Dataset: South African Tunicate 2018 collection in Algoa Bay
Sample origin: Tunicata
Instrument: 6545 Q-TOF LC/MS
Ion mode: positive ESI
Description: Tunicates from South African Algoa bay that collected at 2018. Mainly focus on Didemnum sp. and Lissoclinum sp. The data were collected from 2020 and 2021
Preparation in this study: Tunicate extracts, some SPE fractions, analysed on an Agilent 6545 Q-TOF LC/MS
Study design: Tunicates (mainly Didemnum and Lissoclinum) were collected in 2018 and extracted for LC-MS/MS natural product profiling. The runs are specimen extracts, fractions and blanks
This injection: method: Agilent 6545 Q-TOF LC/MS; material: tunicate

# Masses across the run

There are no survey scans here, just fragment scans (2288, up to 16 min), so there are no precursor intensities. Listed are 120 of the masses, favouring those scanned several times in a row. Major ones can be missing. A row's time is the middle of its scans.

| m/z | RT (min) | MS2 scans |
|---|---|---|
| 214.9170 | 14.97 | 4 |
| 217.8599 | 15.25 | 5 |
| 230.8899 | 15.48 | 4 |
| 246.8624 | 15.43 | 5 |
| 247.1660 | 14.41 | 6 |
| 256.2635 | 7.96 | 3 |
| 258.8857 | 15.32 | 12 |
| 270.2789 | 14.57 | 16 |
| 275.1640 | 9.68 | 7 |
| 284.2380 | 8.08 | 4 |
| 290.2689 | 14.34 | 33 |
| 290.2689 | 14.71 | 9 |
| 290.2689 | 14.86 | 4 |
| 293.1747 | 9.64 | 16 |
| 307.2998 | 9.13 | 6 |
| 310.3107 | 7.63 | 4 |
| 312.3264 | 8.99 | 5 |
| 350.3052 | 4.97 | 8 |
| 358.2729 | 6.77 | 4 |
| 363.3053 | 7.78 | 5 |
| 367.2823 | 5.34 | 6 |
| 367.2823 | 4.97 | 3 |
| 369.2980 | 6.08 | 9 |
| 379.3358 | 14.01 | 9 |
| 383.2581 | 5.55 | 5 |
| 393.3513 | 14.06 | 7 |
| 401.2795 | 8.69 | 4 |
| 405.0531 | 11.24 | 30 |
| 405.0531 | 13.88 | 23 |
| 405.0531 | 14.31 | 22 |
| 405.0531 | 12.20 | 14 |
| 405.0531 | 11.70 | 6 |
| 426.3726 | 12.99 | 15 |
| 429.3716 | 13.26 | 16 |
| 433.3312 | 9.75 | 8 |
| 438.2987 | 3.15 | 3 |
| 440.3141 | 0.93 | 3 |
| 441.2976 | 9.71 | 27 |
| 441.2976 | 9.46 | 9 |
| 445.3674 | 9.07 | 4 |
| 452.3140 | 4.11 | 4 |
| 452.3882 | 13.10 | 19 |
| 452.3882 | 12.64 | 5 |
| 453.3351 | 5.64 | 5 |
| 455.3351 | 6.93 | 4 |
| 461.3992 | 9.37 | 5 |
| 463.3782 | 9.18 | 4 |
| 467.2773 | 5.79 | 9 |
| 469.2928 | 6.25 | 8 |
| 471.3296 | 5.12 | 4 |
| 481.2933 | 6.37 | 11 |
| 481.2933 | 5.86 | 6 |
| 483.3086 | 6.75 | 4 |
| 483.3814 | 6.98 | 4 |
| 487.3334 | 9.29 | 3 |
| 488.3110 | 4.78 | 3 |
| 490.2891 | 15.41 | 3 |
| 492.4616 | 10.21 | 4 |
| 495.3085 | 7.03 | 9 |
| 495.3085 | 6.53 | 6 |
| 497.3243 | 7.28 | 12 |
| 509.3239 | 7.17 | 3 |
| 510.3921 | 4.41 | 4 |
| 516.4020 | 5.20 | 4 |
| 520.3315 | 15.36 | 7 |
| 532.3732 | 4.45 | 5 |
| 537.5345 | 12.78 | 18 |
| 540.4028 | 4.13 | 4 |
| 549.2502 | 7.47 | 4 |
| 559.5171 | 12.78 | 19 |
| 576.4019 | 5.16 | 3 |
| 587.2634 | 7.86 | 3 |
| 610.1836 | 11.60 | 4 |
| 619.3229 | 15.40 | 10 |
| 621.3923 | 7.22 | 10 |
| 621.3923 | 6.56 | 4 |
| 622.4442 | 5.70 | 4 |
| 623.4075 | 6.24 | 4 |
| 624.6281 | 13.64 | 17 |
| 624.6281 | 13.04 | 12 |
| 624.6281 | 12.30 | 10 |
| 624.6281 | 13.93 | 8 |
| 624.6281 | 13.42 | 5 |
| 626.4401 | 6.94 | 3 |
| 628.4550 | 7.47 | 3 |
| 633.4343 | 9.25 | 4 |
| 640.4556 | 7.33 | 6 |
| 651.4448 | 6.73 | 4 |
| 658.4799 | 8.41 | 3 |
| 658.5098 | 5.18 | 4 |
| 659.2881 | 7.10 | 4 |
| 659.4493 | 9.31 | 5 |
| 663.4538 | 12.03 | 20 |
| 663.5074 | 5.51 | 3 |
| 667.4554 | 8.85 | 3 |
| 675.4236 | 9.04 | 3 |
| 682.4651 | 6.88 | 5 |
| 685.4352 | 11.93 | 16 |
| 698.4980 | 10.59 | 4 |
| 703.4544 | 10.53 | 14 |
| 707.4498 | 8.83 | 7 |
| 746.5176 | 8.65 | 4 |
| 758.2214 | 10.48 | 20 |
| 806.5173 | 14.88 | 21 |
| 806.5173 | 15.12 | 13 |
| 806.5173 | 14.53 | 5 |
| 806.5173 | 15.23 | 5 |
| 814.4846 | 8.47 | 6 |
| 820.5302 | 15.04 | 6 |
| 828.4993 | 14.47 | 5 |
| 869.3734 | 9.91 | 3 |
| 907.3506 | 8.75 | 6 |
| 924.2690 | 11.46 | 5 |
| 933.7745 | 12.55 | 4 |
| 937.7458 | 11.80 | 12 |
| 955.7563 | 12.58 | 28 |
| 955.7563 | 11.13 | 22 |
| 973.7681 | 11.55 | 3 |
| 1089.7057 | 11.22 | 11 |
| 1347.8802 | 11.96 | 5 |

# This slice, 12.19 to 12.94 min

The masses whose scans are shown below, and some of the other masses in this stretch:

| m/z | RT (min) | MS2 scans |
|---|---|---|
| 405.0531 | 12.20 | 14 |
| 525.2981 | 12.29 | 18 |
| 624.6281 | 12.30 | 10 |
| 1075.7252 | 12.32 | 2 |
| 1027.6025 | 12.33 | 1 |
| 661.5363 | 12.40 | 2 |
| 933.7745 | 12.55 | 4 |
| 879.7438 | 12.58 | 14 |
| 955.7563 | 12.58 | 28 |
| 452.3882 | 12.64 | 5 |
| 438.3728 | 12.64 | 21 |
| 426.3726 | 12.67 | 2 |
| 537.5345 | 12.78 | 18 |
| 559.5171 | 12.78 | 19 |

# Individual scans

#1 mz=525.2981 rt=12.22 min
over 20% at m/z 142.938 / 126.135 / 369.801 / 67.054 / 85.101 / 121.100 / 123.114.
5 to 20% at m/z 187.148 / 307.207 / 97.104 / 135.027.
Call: By mass alone: 85.101 C6H13+, 67.054 C5H7+.

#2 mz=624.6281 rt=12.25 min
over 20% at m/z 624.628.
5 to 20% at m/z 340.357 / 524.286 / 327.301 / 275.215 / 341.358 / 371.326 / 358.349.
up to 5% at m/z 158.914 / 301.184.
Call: Best ion formula, uncertain: C40H82NO3+.

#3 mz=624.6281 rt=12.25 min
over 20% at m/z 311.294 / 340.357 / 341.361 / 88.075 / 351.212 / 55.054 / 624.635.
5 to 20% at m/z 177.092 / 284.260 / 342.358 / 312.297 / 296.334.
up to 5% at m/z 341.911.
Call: Tentatively 2-[2-hydroxyethyl(octadecyl)amino]ethyl octadecanoate, CCCCCCCCCCCCCCCCCCN(CCO)CCOC(=O)CCCCCCCCCCCCCCCCC or a related isomer (C40H81NO3, [M+H]+). Likely class: Fatty Acyls.
Fragment ions: m/z 55.054 C4H7+; m/z 88.075 C4H10NO+; m/z 284.260 C17H34NO2+; m/z 311.294 C20H39O2+; m/z 340.357 C22H46NO+; m/z 624.635 precursor

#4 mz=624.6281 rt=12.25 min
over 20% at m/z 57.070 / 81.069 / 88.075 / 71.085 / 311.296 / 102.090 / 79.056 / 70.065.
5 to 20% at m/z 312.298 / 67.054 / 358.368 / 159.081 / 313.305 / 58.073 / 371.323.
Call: The ion is C40H82NO3+. Likely class: Fatty Acyls.
Fragment ions: m/z 57.070 C4H9+; m/z 67.054 C5H7+; m/z 70.065 C4H8N+; m/z 71.085 C5H11+; m/z 81.069 C6H9+; m/z 102.090 C5H12NO+; m/z 311.296 C20H39O2+; m/z 358.368 C22H48NO2+
Chance of each structure for C40H81NO3 [M+H]+: 2-[2-hydroxyethyl(octadecyl)amino]ethyl octadecanoate, CCCCCCCCCCCCCCCCCCN(CCO)CCOC(=O)CCCCCCCCCCCCCCCCC 48%; other 52%

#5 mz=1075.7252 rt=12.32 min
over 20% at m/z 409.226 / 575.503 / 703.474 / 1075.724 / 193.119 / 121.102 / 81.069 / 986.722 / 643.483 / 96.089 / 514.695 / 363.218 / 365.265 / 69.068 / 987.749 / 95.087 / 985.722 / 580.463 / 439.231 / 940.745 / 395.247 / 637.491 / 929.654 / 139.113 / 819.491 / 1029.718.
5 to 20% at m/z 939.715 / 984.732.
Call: Mass differences fit CH2O2 to 1029.718. By mass alone: 139.113 C9H15O+, 121.102 C9H13+, 81.069 C6H9+.

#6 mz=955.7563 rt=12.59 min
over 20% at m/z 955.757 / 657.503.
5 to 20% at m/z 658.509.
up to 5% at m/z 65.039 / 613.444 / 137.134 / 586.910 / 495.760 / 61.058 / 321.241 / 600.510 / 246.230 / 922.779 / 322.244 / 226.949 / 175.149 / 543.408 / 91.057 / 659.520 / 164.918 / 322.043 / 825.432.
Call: Best ion formula, uncertain: C57H104NaO9+.
Fragment ions: m/z 65.039 C5H5+; m/z 175.149 C13H19+; m/z 613.444 C36H62NaO6+; m/z 657.503 C39H70NaO6+; m/z 659.520 C39H72NaO6+; m/z 955.757 precursor

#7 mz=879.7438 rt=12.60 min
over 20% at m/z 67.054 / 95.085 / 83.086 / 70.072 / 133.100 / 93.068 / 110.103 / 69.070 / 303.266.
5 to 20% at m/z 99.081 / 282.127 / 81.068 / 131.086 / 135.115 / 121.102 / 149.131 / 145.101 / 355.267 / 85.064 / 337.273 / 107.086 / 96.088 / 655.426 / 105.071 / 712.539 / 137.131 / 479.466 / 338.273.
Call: The ion is C57H99O6+.
Fragment ions: m/z 67.054 C5H7+; m/z 69.070 C5H9+; m/z 83.086 C6H11+; m/z 85.064 C5H9O+; m/z 95.085 C7H11+; m/z 99.081 C6H11O+; m/z 105.071 C8H9+; m/z 107.086 C8H11+; m/z 131.086 C10H11+; m/z 137.131 C10H17+; m/z 145.101 C11H13+; m/z 337.273 C21H37O3+

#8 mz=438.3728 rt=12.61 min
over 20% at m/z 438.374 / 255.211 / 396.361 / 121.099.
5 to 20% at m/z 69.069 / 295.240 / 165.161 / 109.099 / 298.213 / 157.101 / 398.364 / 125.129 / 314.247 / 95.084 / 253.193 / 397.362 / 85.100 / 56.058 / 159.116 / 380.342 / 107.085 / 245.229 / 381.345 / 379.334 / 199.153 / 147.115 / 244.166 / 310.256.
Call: Mass differences fit C2H2O to 396.361. By mass alone: 159.116 C12H15+, 157.101 C12H13+, 107.085 C8H11+, 69.069 C5H9+.

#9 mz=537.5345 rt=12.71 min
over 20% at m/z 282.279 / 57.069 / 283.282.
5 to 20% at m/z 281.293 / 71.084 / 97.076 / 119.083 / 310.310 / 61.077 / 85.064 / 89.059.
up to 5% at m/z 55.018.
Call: Ion C34H69N2O2+, likely [M+H]+ of C34H68N2O2; structure open.
Fragment ions: m/z 55.018 C3H3O+; m/z 57.069 C4H9+; m/z 61.077 C2H9N2+; m/z 85.064 C5H9O+; m/z 97.076 C5H9N2+; m/z 282.279 C18H36NO+; m/z 310.310 C20H40NO+
Chance of each structure for C34H68N2O2 [M+H]+: N-[2-(hexadecanoylamino)ethyl]hexadecanamide, CCCCCCCCCCCCCCCC(=O)NCCNC(=O)CCCCCCCCCCCCCCC 50%; other 50%

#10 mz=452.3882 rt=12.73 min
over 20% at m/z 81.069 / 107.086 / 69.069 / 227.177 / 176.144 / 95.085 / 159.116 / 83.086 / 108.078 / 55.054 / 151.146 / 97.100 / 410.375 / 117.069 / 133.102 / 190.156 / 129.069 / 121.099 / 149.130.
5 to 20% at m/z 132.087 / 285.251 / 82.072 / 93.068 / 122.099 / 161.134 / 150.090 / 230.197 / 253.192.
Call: Tentative formulas, best first: C31H50NO+, score 0.71. The first would be C31H49NO as [M+H]+. Assuming C31H50NO+: fragment formulas: 176.144 C12H18N+, 159.116 C12H15+, 133.102 C10H13+, 129.069 C10H9+, 117.069 C9H9+, 107.086 C8H11+, 95.085 C7H11+, 83.086 C6H11+, 81.069 C6H9+, 69.069 C5H9+, 55.054 C4H7+.

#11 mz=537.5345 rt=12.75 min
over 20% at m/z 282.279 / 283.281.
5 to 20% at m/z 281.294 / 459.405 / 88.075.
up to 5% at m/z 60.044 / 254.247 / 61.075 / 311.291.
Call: Ion C34H69N2O2+, likely [M+H]+ of C34H68N2O2; structure open.
Fragment ions: m/z 60.044 C2H6NO+; m/z 61.075 C2H9N2+; m/z 88.075 C4H10NO+; m/z 254.247 C16H32NO+; m/z 281.294 C18H37N2+; m/z 282.279 C18H36NO+
Chance of each structure for C34H68N2O2 [M+H]+: N-[2-(hexadecanoylamino)ethyl]hexadecanamide, CCCCCCCCCCCCCCCC(=O)NCCNC(=O)CCCCCCCCCCCCCCC 50%; other 50%

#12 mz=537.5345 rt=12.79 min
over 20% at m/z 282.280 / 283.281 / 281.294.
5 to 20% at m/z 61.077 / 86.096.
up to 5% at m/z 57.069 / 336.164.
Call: Ion C34H69N2O2+, likely [M+H]+ of C34H68N2O2; structure open.
Fragment ions: m/z 57.069 C4H9+; m/z 61.077 C2H9N2+; m/z 86.096 C5H12N+; m/z 281.294 C18H37N2+; m/z 282.280 C18H36NO+
Chance of each structure for C34H68N2O2 [M+H]+: N-[2-(hexadecanoylamino)ethyl]hexadecanamide, CCCCCCCCCCCCCCCC(=O)NCCNC(=O)CCCCCCCCCCCCCCC 50%; other 50%

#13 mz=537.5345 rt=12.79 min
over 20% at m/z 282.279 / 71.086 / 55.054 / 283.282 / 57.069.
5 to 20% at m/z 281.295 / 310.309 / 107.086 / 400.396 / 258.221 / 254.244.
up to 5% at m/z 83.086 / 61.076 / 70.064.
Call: Ion C34H69N2O2+, likely [M+H]+ of C34H68N2O2; structure open.
Fragment ions: m/z 55.054 C4H7+; m/z 61.076 C2H9N2+; m/z 70.064 C4H8N+; m/z 71.086 C5H11+; m/z 83.086 C6H11+; m/z 107.086 C8H11+; m/z 258.221 C18H28N+; m/z 281.295 C18H37N2+; m/z 282.279 C18H36NO+; m/z 310.309 C20H40NO+
Chance of each structure for C34H68N2O2 [M+H]+: N-[2-(hexadecanoylamino)ethyl]hexadecanamide, CCCCCCCCCCCCCCCC(=O)NCCNC(=O)CCCCCCCCCCCCCCC 50%; other 50%

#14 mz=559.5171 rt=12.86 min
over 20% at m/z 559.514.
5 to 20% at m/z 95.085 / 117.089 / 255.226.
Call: Appears at about the same time as scan 9, and the two masses fit one molecule, C34H68N2O2, as [M+H]+ there and [M+Na]+ here. So this ion is probably C34H68N2NaO2+.

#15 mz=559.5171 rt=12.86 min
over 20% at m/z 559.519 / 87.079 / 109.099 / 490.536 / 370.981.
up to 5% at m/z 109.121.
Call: Comes out with scan 9, and together they fit one molecule, C34H68N2O2, as [M+H]+ there and [M+Na]+ here. That would make the ion C34H68N2NaO2+.

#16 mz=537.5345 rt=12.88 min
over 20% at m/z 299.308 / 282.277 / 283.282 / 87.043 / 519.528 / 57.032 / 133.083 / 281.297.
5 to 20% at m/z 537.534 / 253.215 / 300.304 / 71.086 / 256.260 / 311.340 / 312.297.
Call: Best ion formula, uncertain: C34H69N2O2+.

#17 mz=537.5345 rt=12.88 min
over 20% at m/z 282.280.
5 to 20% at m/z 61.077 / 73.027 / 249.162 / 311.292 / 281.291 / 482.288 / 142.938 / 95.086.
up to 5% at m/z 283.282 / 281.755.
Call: Best ion formula, uncertain: C34H69N2O2+.
Fragment ions: m/z 73.027 C3H5O2+; m/z 95.086 C7H11+; m/z 282.280 C18H36NO+
Chance of each structure for C34H68N2O2 [M+H]+: N-[2-(hexadecanoylamino)ethyl]hexadecanamide, CCCCCCCCCCCCCCCC(=O)NCCNC(=O)CCCCCCCCCCCCCCC 46%; other 54%

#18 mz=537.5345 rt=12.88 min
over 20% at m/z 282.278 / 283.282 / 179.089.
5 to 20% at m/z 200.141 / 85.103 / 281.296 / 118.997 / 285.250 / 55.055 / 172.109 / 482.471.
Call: Tentatively N-[2-(hexadecanoylamino)ethyl]hexadecanamide, CCCCCCCCCCCCCCCC(=O)NCCNC(=O)CCCCCCCCCCCCCCC or a related isomer (C34H68N2O2, [M+H]+). A better scan would help confirm this.
Fragment ions: m/z 55.055 C4H7+; m/z 281.296 C18H37N2+; m/z 282.278 C18H36NO+

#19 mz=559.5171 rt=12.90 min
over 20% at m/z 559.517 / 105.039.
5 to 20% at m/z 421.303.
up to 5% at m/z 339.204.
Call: Comes out with scan 18, and together they fit one molecule, C34H68N2O2, as [M+H]+ there and [M+Na]+ here. So this ion is probably C34H68N2NaO2+.

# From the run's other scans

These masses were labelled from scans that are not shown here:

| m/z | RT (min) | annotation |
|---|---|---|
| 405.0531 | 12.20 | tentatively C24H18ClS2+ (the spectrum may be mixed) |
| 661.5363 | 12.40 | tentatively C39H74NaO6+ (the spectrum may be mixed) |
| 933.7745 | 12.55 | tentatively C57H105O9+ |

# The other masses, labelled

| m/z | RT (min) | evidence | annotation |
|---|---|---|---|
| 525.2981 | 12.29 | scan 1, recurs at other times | unassigned (perhaps background, or a peak's tail) |
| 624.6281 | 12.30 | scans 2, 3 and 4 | tentatively 2-[2-hydroxyethyl(octadecyl)amino]ethyl octadecanoate or an isomer, C40H81NO3 [M+H]+, usually a lab contaminant |
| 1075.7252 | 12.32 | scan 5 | unassigned |
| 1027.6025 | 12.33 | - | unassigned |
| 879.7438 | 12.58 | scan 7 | C57H99O6+ |
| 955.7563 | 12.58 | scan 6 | tentatively C57H104NaO9+ |
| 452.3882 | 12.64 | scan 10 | unassigned |
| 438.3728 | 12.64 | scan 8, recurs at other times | unassigned (perhaps background, or a peak's tail) |
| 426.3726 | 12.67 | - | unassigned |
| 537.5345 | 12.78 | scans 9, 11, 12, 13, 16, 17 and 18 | tentatively N-[2-(hexadecanoylamino)ethyl]hexadecanamide or an isomer, C34H68N2O2 [M+H]+, usually a lab contaminant |
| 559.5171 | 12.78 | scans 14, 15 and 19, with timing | probably [M+Na]+ of the molecule that gives 537.5345 (tentatively N-[2-(hexadecanoylamino)ethyl]hexadecanamide or an isomer), usually a lab contaminant |

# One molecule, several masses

- At 12.78 min, 2 masses probably come from one molecule, tentatively N-[2-(hexadecanoylamino)ethyl]hexadecanamide or an isomer (C34H68N2O2), usually a lab contaminant: 537.5345 [M+H]+ and 559.5171 [M+Na]+.